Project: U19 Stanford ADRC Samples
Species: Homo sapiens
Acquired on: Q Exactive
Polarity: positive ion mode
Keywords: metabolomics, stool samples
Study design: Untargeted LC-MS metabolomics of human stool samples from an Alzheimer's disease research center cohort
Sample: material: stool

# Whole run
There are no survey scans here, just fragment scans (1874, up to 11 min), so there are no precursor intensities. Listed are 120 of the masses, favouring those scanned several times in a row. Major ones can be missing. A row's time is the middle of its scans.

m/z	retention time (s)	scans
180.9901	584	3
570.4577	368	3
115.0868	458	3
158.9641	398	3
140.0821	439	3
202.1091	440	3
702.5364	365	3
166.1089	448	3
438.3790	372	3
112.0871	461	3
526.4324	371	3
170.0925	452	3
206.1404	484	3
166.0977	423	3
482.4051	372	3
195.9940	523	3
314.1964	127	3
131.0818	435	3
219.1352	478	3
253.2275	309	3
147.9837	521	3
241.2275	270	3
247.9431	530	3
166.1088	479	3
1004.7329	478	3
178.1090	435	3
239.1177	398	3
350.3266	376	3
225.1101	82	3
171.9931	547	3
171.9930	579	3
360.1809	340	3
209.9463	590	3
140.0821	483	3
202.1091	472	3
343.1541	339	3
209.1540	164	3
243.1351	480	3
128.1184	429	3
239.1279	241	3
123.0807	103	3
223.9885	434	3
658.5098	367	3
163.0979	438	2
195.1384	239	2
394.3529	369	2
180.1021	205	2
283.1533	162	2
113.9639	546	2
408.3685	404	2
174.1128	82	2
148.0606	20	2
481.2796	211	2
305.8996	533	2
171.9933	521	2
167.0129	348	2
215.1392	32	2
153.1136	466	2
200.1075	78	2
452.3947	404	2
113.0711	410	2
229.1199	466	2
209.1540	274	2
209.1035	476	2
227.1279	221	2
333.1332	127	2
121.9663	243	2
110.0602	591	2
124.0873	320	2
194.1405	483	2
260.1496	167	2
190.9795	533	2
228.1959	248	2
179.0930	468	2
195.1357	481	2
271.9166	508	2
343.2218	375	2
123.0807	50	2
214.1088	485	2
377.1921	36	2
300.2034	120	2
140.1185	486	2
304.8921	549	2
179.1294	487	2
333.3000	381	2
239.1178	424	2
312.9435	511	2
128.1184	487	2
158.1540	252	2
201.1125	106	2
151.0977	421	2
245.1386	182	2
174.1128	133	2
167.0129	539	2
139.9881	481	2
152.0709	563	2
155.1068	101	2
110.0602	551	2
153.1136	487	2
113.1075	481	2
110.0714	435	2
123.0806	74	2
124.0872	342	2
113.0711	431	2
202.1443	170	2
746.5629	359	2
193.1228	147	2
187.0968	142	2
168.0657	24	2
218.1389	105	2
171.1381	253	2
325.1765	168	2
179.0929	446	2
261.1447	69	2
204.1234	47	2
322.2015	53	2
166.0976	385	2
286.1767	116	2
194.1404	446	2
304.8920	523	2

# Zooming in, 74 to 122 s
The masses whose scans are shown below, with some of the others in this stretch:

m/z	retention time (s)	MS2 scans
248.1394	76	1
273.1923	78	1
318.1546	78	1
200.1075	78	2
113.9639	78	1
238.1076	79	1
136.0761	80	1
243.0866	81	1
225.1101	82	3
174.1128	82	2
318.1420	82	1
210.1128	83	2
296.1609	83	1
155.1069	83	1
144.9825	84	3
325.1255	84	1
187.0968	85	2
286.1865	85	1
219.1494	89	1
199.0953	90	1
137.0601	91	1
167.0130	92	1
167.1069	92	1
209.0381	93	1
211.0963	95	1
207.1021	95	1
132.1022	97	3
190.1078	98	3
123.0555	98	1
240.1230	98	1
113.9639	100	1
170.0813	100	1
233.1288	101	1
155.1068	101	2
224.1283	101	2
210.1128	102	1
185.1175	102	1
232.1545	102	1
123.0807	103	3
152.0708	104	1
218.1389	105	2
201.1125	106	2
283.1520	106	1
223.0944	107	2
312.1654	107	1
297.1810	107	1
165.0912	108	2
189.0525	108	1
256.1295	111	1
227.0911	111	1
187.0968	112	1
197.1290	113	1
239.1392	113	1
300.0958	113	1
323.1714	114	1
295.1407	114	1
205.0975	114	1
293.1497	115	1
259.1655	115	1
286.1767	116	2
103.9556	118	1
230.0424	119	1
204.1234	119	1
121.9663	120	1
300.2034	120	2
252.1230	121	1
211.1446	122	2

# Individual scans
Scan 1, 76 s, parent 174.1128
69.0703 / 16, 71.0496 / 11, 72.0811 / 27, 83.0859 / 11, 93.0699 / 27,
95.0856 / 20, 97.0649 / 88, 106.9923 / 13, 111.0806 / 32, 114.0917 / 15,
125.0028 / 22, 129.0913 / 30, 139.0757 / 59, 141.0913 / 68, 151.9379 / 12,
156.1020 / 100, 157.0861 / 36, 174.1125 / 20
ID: Ion formula C8H16NO3+; adduct and structure open.
Peak formulas, by exact mass:
  69.0703: C5H9+
  71.0496: C4H7O+
  72.0811: C4H10N+
  83.0859: C6H11+ (loss of C2H5NO3)
  93.0699: C7H9+
  95.0856: C7H11+ (loss of CH5NO3)
  97.0649: C6H9O+ (loss of C2H7NO2)
  111.0806: C7H11O+ (loss of CH5NO2)
  114.0917: C6H12NO+ (loss of C2H4O2)
  129.0913: C7H13O2+ (loss of CH3NO)
  139.0757: C8H11O2+ (loss of H2O + NH3)
  156.1020: C8H14NO2+ (loss of H2O)
  157.0861: C8H13O3+ (loss of NH3)
  174.1125: C8H16NO3+ precursor

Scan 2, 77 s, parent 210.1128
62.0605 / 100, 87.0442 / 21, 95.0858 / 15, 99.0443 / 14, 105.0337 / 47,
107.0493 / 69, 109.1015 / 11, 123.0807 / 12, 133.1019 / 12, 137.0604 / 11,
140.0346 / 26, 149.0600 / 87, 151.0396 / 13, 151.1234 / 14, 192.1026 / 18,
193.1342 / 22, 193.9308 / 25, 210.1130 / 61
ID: Likely formula C11H15NO3 ([M+H]+, ion C11H16NO3+).
Chance of each structure for C11H15NO3 [M+H]+:
  NCCOC(=O)CCc1ccccc1O 24%
  N-(2-hydroxyethyl)-3-(4-hydroxyphenyl)propanamide, O=C(CCc1ccc(O)cc1)NCCO 4%
  NCCOC(=O)CCc1ccc(O)cc1 (in silico) 3%
  not listed 69%
Peak formulas, by exact mass:
  62.0605: C2H8NO+
  87.0442: C4H7O2+
  95.0858: C7H11+
  99.0443: C5H7O2+
  105.0337: C7H5O+
  107.0493: C7H7O+
  109.1015: C8H13+
  123.0807: C8H11O+ (loss of C3H5NO2)
  133.1019: C10H13+ (loss of CH3NO3)
  137.0604: C8H9O2+ (loss of C3H7NO)
  140.0346: C6H6NO3+ (loss of C5H10)
  149.0600: C9H9O2+ (loss of C2H7NO)
  151.0396: C8H7O3+ (loss of C3H9N)
  192.1026: C11H14NO2+ (loss of H2O)
  210.1130: C11H16NO3+ precursor

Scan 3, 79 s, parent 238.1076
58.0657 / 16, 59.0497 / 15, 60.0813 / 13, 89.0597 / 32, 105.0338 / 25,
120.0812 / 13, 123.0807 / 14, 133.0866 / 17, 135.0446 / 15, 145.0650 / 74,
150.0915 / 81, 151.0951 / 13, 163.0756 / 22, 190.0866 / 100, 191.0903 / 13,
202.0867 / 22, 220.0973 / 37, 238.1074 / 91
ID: Likely formula C12H15NO4 ([M+H]+, ion C12H16NO4+).
Peak formulas, by exact mass:
  58.0657: C3H8N+
  59.0497: C3H7O+
  60.0813: C3H10N+
  89.0597: C4H9O2+
  105.0338: C7H5O+
  120.0812: C8H10N+
  123.0807: C8H11O+
  133.0866: C6H13O3+
  135.0446: C8H7O2+
  145.0650: C10H9O+ (loss of C2H7NO3)
  150.0915: C9H12NO+ (loss of C3H4O3)
  163.0756: C10H11O2+ (loss of C2H5NO2)
  190.0866: C11H12NO2+ (loss of CH4O2)
  202.0867: C12H12NO2+ (loss of 2 H2O)
  220.0973: C12H14NO3+ (loss of H2O)
  238.1074: C12H16NO4+ precursor

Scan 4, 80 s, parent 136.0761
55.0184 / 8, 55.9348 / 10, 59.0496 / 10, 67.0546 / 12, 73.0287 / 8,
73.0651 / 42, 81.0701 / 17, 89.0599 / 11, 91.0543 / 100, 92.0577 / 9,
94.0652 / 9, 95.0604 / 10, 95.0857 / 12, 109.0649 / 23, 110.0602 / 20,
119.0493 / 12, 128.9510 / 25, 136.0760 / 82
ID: Ion formula C8H10NO+; adduct and structure open.
Peak formulas, by exact mass:
  55.0184: C3H3O+ (loss of C5H7N)
  59.0496: C3H7O+ (loss of C5H3N)
  67.0546: C5H7+ (loss of C3H3NO)
  81.0701: C6H9+ (loss of C2HNO)
  91.0543: C7H7+ (loss of CH3NO)
  94.0652: C6H8N+ (loss of C2H2O)
  109.0649: C7H9O+ (loss of HCN)
  110.0602: C6H8NO+ (loss of C2H2)
  119.0493: C8H7O+ (loss of NH3)
  136.0760: C8H10NO+ precursor

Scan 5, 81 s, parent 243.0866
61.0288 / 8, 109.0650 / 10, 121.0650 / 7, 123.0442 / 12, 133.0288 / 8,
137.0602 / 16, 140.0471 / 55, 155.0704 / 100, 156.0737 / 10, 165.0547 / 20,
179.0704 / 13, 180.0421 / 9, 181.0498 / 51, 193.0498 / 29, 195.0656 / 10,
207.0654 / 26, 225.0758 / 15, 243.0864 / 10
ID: Likely formula C11H14O6 ([M+H]+, ion C11H15O6+). Class: Organooxygen compounds.
Chance of each structure for C11H14O6 [M+H]+:
  2,3-dihydroxy-1-(4-hydroxy-3,5-dimethoxyphenyl)propan-1-one, COc1cc(C(=O)C(O)CO)cc(OC)c1O 48%
  methyl 2-hydroxy-2-(4-hydroxy-3,5-dimethoxyphenyl)acetate, COC(=O)C(O)c1cc(OC)c(O)c(OC)c1 4%
  not listed 48%
Peak formulas, by exact mass:
  61.0288: C2H5O2+
  109.0650: C7H9O+
  121.0650: C8H9O+
  123.0442: C7H7O2+
  133.0288: C8H5O2+
  137.0602: C8H9O2+
  140.0471: C7H8O3+•
  155.0704: C8H11O3+ (loss of C3H4O3)
  165.0547: C9H9O3+ (loss of C2H6O3)
  179.0704: C10H11O3+ (loss of CH2O2 + H2O)
  181.0498: C9H9O4+ (loss of C2H6O2)
  193.0498: C10H9O4+
  195.0656: C10H11O4+ (loss of CH4O2)
  207.0654: C11H11O4+ (loss of 2 H2O)
  225.0758: C11H13O5+ (loss of H2O)
  243.0864: C11H15O6+ precursor

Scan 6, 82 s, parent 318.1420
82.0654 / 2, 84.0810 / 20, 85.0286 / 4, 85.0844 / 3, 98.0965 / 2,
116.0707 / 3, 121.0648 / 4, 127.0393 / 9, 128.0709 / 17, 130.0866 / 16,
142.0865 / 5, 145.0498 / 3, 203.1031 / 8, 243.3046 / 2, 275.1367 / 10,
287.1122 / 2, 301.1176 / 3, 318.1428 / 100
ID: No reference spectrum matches. Ranked ion formulas (unconfirmed): C14H21N3NaO4+ 0.22. Mass differences fit HNCO to 275.1367. Low-mass fragments fit 145.0498 C6H9O4+, 142.0865 C7H12NO2+, 130.0866 C6H12NO2+, 128.0709 C6H10NO2+, 127.0393 C6H7O3+, 121.0648 C8H9O+, 116.0707 C5H10NO2+, 98.0965 C6H12N+, 85.0286 C4H5O2+, 84.0810 C5H10N+, 82.0654 C5H8N+. Often a marker: 84.0810 (lysine or pipecolate immonium); isomers are possible.

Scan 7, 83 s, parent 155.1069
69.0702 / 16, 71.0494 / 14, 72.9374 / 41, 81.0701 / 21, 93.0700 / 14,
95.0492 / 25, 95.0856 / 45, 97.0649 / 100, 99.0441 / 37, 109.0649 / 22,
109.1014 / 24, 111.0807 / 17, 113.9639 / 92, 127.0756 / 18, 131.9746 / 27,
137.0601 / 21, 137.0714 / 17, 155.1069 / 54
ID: Likely formula C9H14O2 ([M+H]+, ion C9H15O2+).
Peak formulas, by exact mass:
  69.0702: C5H9+ (loss of C4H6O2)
  71.0494: C4H7O+ (loss of C5H8O)
  81.0701: C6H9+ (loss of C3H6O2)
  93.0700: C7H9+ (loss of C2H6O2)
  95.0492: C6H7O+ (loss of C3H8O)
  95.0856: C7H11+ (loss of C2H4O2)
  97.0649: C6H9O+ (loss of C3H6O)
  99.0441: C5H7O2+ (loss of C4H8)
  109.0649: C7H9O+ (loss of C2H6O)
  109.1014: C8H13+ (loss of CH2O2)
  111.0807: C7H11O+ (loss of C2H4O)
  127.0756: C7H11O2+ (loss of C2H4)
  155.1069: C9H15O2+ precursor

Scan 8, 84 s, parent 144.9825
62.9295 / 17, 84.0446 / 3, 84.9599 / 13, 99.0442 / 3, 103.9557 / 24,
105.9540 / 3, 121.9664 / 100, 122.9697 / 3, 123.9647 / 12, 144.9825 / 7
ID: Reads as inorganic or metal-containing ion.

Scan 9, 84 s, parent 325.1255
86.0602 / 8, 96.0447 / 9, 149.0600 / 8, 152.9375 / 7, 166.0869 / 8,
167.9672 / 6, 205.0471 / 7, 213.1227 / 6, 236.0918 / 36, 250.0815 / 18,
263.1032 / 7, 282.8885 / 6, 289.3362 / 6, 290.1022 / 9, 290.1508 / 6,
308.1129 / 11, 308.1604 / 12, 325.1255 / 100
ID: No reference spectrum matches. No confident formula. Low-mass fragments fit 96.0447 C5H6NO+, 86.0602 C4H8NO+.

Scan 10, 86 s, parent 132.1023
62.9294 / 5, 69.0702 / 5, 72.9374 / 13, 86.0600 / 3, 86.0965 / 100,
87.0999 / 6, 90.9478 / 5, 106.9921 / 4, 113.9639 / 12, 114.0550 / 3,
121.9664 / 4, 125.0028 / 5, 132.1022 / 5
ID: Likely formula C6H13NO2 ([M+H]+, ion C6H14NO2+). Class: Carboxylic acids and derivatives.
Chance of each structure for C6H13NO2 [M+H]+:
  Leucine, CC(C)CC(N)C(=O)O 14%
  Isoleucine, CCC(C)C(N)C(=O)O 12%
  Norleucine, CCCCC(N)C(=O)O 5%
  not listed 69%
Peak formulas, by exact mass:
  69.0702: C5H9+ (loss of CH5NO2)
  86.0965: C5H12N+ (loss of CH2O2)
  132.1022: C6H14NO2+ precursor

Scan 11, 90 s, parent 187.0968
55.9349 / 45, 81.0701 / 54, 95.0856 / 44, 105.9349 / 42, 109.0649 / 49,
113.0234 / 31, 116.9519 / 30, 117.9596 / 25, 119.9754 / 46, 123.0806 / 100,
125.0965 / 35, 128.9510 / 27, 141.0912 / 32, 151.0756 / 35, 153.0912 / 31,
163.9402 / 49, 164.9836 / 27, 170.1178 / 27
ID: Ion formula C9H15O4+; adduct and structure open.
Chance of each structure for C9H14O4 [M+H]+:
  5-(2-Methylpropyl)tetrahydro-2-oxo-3-furancarboxylic acid, CC(C)CC1CC(C(=O)O)C(=O)O1 9%
  1,1-Cyclopentanediacetic acid, O=C(O)CC1(CC(=O)O)CCCC1 6%
  CCC1(O)CC2CC(=O)OC2C1O 3%
  not listed 82%
Peak formulas, by exact mass:
  81.0701: C6H9+
  95.0856: C7H11+ (loss of C2H4O4)
  109.0649: C7H9O+ (loss of C2H6O3)
  113.0234: C5H5O3+ (loss of C4H10O)
  123.0806: C8H11O+ (loss of CH2O2 + H2O)
  125.0965: C8H13O+ (loss of CH2O3)
  141.0912: C8H13O2+ (loss of CH2O2)
  151.0756: C9H11O2+ (loss of 2 H2O)

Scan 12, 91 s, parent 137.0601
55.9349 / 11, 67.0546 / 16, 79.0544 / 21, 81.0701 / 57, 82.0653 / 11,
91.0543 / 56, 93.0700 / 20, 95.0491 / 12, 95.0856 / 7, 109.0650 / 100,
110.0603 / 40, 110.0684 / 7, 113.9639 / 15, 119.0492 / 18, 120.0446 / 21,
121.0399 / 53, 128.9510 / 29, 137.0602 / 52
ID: Likely formula C8H8O2 ([M+H]+, ion C8H9O2+).
Peak formulas, by exact mass:
  67.0546: C5H7+ (loss of C3H2O2)
  79.0544: C6H7+ (loss of C2H2O2)
  81.0701: C6H9+ (loss of C2O2)
  91.0543: C7H7+ (loss of CH2O2)
  93.0700: C7H9+ (loss of CO2)
  95.0491: C6H7O+ (loss of C2H2O)
  109.0650: C7H9O+ (loss of CO)
  119.0492: C8H7O+ (loss of H2O)
  137.0602: C8H9O2+ precursor

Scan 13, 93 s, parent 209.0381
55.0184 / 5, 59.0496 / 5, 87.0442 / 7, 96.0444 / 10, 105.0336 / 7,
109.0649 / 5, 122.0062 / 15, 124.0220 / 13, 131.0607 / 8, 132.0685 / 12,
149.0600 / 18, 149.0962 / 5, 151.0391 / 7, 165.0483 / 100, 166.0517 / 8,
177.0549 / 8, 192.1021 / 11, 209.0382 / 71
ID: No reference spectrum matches. Ranked ion formulas (unconfirmed): C9H9N2O2S+ 0.84. If C9H9N2O2S+: peaks explained: 165.0483 C8H9N2S+, 149.0600 C9H9O2+, 131.0607 C8H7N2+, 124.0220 C6H6NS+, 122.0062 C6H4NS+, 109.0649 C7H9O+, 105.0336 C7H5O+, 96.0444 C5H6NO+, 55.0184 C3H3O+. Mass differences fit CO2 to 165.0483.

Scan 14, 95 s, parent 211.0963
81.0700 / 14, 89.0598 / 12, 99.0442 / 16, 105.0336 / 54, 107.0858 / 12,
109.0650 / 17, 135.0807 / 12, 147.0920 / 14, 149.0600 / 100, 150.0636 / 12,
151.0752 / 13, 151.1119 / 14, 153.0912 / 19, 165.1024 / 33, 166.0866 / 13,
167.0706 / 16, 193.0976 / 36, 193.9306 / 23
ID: Likely formula C11H14O4 ([M+H]+, ion C11H15O4+).
Chance of each structure for C11H14O4 [M+H]+:
  2-(2-Hydroxyethoxy)ethyl benzoate, O=C(OCCOCCO)c1ccccc1 36%
  not listed 64%
Peak formulas, by exact mass:
  81.0700: C6H9+
  89.0598: C4H9O2+
  99.0442: C5H7O2+
  105.0336: C7H5O+
  107.0858: C8H11+
  109.0650: C7H9O+
  135.0807: C9H11O+ (loss of C2H4O3)
  149.0600: C9H9O2+ (loss of C2H6O2)
  151.0752: C9H11O2+ (loss of C2H4O2)
  153.0912: C9H13O2+ (loss of C2H2O2)
  167.0706: C9H11O3+ (loss of C2H4O)

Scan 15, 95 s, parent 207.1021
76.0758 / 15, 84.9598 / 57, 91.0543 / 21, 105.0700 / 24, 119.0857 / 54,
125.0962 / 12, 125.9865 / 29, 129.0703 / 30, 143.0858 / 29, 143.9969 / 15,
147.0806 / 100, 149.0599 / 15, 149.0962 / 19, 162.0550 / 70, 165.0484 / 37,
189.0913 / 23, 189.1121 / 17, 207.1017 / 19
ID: Best ion formula, uncertain: C12H15O3+.
Chance of each structure for C12H14O3 [M+H]+:
  CC(=O)C=CC=CC=CC1CCC(=O)O1 (in silico) 8%
  1,3a,4,6,7,8a,9,9a-octahydroazuleno[6,7-b]furan-2,8-dione, O=C1CC2CC3C(=O)CCC3=CCC2O1 7%
  3a,4,5,6,9,10-hexahydro-1H-benzo[d][1]benzofuran-2,8-dione, O=C1C=C2CCCC3OC(=O)CC23CC1 3%
  not listed 82%
Peak formulas, by exact mass:
  91.0543: C7H7+
  105.0700: C8H9+
  119.0857: C9H11+ (loss of C3H4O3)
  125.0962: C8H13O+ (loss of C4H2O2)
  129.0703: C10H9+ (loss of C2H6O3)
  143.0858: C11H11+ (loss of CH2O2 + H2O)
  147.0806: C10H11O+ (loss of C2H4O2)
  149.0599: C9H9O2+ (loss of C3H6O)
  149.0962: C10H13O+ (loss of C2H2O2)
  189.0913: C12H13O2+ (loss of H2O)
  207.1017: C12H15O3+ precursor

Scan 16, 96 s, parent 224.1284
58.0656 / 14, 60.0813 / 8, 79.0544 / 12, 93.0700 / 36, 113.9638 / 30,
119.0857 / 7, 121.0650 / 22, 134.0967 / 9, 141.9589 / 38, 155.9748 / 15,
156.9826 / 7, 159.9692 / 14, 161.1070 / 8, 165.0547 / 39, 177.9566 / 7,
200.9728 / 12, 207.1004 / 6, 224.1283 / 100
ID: Ion formula C12H18NO3+; adduct and structure open.
Peak formulas, by exact mass:
  58.0656: C3H8N+
  60.0813: C3H10N+
  79.0544: C6H7+
  93.0700: C7H9+
  119.0857: C9H11+
  121.0650: C8H9O+
  134.0967: C9H12N+ (loss of C3H6O3)
  165.0547: C9H9O3+ (loss of C3H9N)
  224.1283: C12H18NO3+ precursor

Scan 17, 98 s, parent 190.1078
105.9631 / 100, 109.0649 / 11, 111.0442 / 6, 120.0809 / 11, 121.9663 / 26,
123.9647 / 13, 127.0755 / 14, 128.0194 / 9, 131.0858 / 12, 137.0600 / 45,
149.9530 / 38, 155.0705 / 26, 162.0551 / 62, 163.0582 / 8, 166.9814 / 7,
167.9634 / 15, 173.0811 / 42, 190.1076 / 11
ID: Likely formula C8H12O4 ([M+NH4]+, ion C8H16NO4+). Much of the strong signal is not assigned to this ion.

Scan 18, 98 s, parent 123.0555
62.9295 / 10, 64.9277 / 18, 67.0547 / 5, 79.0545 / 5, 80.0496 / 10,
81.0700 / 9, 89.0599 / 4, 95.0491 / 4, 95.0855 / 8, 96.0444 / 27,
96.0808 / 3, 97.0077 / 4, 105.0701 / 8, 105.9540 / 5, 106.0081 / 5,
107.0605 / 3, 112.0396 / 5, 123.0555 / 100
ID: Likely formula C6H6N2O ([M+H]+, ion C6H7N2O+).

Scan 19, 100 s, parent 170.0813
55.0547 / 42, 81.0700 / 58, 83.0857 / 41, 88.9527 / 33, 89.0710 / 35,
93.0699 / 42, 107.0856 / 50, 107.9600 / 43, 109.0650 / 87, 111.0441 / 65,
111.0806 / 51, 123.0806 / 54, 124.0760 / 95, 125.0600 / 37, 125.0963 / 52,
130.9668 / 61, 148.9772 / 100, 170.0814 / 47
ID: Best ion formula, uncertain: C8H12NO3+.
Peak formulas, by exact mass:
  55.0547: C4H7+
  81.0700: C6H9+ (loss of C2H3NO3)
  83.0857: C6H11+ (loss of C2HNO3)
  93.0699: C7H9+ (loss of CH3NO3)
  109.0650: C7H9O+ (loss of CH3NO2)
  111.0441: C6H7O2+ (loss of C2H5NO)
  111.0806: C7H11O+ (loss of CHNO2)
  124.0760: C7H10NO+ (loss of CH2O2)
  125.0600: C7H9O2+ (loss of CH3NO)
  170.0814: C8H12NO3+ precursor

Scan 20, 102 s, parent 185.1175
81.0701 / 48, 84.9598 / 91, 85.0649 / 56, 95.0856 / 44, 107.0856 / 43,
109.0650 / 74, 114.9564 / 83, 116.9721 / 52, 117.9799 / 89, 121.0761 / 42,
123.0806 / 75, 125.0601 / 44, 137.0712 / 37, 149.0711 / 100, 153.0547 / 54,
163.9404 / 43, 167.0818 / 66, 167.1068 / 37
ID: Best ion formula, uncertain: C10H17O3+. Much of the strong signal is not assigned to this ion.

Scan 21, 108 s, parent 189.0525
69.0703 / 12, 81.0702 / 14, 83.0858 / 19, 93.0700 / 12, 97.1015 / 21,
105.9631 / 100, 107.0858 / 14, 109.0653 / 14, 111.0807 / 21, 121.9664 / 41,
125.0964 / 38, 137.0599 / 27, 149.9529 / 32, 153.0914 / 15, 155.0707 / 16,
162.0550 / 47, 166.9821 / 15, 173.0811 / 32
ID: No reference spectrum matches. No confident formula. Low-mass fragments fit 109.0653 C7H9O+, 93.0700 C7H9+, 81.0702 C6H9+, 69.0703 C5H9+.

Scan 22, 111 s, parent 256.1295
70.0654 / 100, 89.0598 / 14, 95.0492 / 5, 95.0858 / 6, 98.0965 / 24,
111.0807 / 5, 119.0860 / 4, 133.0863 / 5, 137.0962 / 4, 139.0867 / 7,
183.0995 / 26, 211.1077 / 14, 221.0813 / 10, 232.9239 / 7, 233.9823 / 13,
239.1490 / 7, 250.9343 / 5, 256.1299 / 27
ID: Best ion formula, uncertain: C11H18N3O4+.
Peak formulas, by exact mass:
  70.0654: C4H8N+
  89.0598: C4H9O2+
  95.0492: C6H7O+
  95.0858: C7H11+
  98.0965: C6H12N+
  111.0807: C7H11O+
  119.0860: C9H11+
  133.0863: C6H13O3+
  137.0962: C9H13O+
  139.0867: C7H11N2O+
  211.1077: C10H15N2O3+ (loss of CH3NO)
  256.1299: C11H18N3O4+ precursor

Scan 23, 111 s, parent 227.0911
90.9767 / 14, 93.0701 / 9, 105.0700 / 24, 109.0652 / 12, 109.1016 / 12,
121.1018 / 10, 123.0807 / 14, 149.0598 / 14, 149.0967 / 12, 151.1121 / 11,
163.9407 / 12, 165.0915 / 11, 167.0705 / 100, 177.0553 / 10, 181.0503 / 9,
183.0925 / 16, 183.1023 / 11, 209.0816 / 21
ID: Likely formula C11H14O5 ([M+H]+, ion C11H15O5+). This scan alone may not settle the call.
Peak formulas, by exact mass:
  93.0701: C7H9+
  105.0700: C8H9+
  109.0652: C7H9O+
  109.1016: C8H13+
  121.1018: C9H13+
  123.0807: C8H11O+
  149.0598: C9H9O2+ (loss of C2H6O3)
  149.0967: C10H13O+ (loss of CH2O4)
  165.0915: C10H13O2+ (loss of CH2O3)
  167.0705: C9H11O3+ (loss of C2H4O2)
  177.0553: C10H9O3+
  181.0503: C9H9O4+ (loss of C2H6O)
  183.1023: C10H15O3+ (loss of CO2)
  209.0816: C11H13O4+ (loss of H2O)

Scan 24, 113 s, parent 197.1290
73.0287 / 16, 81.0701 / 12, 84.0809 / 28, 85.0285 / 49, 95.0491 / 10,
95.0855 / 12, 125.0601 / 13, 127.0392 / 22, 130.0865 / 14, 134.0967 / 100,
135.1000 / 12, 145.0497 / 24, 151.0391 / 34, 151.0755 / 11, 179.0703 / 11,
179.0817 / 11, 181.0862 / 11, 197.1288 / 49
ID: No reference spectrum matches. No confident formula. Low-mass fragments fit 134.0967 C9H12N+, 130.0865 C6H12NO2+, 125.0601 C7H9O2+, 95.0855 C7H11+, 95.0491 C6H7O+, 85.0285 C4H5O2+, 84.0809 C5H10N+, 81.0701 C6H9+, 73.0287 C3H5O2+. Often a marker: 84.0809 (lysine or pipecolate immonium); isomers are possible.

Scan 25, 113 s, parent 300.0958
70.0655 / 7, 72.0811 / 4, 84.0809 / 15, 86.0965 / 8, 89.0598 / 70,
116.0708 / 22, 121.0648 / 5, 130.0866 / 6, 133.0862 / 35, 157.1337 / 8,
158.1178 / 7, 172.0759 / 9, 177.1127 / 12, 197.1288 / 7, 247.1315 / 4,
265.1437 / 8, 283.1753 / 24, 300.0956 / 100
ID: Likely formula C13H15N3O4 ([M+Na]+, ion C13H15N3NaO4+). This ion alone may not settle the call.
Peak formulas, by exact mass:
  70.0655: C4H8N+
  72.0811: C4H10N+
  84.0809: C5H10N+
  86.0965: C5H12N+
  89.0598: C4H9O2+
  116.0708: C5H10NO2+
  121.0648: C8H9O+
  130.0866: C6H12NO2+
  172.0759: C11H10NO+
  300.0956: C13H15N3NaO4+ precursor

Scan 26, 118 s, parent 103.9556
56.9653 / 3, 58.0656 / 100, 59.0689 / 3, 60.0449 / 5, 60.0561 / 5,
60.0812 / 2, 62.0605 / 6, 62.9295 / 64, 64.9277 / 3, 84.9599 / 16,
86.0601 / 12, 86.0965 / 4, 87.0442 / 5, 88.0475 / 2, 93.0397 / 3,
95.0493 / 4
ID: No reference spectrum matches. No confident formula.

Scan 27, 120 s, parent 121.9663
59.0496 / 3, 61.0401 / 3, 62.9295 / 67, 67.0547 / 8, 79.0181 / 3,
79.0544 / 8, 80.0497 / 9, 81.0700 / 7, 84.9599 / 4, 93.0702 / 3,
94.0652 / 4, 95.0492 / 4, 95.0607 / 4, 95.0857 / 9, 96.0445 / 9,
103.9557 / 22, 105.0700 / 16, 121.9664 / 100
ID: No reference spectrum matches. No confident formula. Mass differences fit H2O to 103.9557.

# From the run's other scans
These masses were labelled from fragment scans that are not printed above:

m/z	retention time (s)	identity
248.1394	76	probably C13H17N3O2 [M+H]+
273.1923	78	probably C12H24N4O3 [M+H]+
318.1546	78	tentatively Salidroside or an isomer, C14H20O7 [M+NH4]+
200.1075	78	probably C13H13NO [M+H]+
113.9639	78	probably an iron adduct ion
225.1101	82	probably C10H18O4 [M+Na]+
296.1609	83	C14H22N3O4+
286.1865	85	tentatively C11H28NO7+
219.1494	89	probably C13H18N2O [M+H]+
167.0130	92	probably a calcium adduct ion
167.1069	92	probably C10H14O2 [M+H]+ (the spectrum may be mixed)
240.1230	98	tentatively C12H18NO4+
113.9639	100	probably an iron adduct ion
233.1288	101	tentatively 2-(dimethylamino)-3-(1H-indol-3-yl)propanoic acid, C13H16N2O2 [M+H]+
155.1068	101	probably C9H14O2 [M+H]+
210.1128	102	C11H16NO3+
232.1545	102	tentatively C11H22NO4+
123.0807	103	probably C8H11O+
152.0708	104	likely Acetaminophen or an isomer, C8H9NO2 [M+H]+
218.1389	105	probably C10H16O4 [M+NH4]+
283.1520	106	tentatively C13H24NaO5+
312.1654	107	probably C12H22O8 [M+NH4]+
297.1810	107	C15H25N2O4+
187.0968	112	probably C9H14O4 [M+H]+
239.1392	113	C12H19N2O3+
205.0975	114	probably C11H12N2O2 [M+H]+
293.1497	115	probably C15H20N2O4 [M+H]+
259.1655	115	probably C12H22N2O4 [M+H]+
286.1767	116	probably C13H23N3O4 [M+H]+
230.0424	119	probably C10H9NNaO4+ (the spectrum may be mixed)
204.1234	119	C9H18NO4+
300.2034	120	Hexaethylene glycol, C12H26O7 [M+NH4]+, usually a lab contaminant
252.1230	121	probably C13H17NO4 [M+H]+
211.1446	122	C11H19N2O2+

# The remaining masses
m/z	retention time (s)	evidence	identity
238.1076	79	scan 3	probably C12H15NO4 [M+H]+
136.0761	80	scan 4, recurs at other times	C8H10NO+ (perhaps background, or a peak's tail)
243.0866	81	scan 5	probably C11H14O6 [M+H]+
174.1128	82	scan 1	C8H16NO3+
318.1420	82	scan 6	unknown
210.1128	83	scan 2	probably C11H15NO3 [M+H]+
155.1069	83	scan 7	probably C9H14O2 [M+H]+
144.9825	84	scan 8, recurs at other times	probably an inorganic or metal-containing ion (perhaps background, or a peak's tail)
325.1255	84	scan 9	unknown
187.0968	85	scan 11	C9H15O4+
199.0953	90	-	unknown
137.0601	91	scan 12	probably C8H8O2 [M+H]+
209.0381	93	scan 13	unknown
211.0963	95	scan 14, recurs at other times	probably C11H14O4 [M+H]+ (perhaps background, or a peak's tail)
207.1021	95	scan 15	tentatively C12H15O3+
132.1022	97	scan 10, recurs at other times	probably C6H13NO2 [M+H]+ (perhaps background, or a peak's tail)
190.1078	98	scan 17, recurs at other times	probably C8H12O4 [M+NH4]+ (the spectrum may be mixed) (perhaps background, or a peak's tail)
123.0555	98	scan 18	probably C6H6N2O [M+H]+
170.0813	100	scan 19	tentatively C8H12NO3+
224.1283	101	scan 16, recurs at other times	C12H18NO3+ (perhaps background, or a peak's tail)
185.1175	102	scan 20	tentatively C10H17O3+ (the spectrum may be mixed)
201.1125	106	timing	probably [M+H]+ of the molecule that gives 218.1389 (C10H16O4)
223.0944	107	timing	probably [M+Na]+ of the molecule that gives 218.1389 (C10H16O4)
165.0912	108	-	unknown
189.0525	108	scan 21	unknown
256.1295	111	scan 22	tentatively C11H18N3O4+
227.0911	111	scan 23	probably C11H14O5 [M+H]+
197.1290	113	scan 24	unknown
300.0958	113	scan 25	probably C13H15N3O4 [M+Na]+
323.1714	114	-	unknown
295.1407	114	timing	probably [M+NH4]+ of the molecule that gives 300.0958 (C13H15N3O4)
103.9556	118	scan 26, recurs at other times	unknown (perhaps background, or a peak's tail)
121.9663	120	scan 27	unknown

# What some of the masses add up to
- At 105 s, 3 masses probably come from one molecule, C10H16O4: 218.1389 [M+NH4]+, 201.1125 [M+H]+ and 223.0944 [M+Na]+.
- At 113 s, 2 masses probably come from one molecule, C13H15N3O4: 300.0958 [M+Na]+ and 295.1407 [M+NH4]+.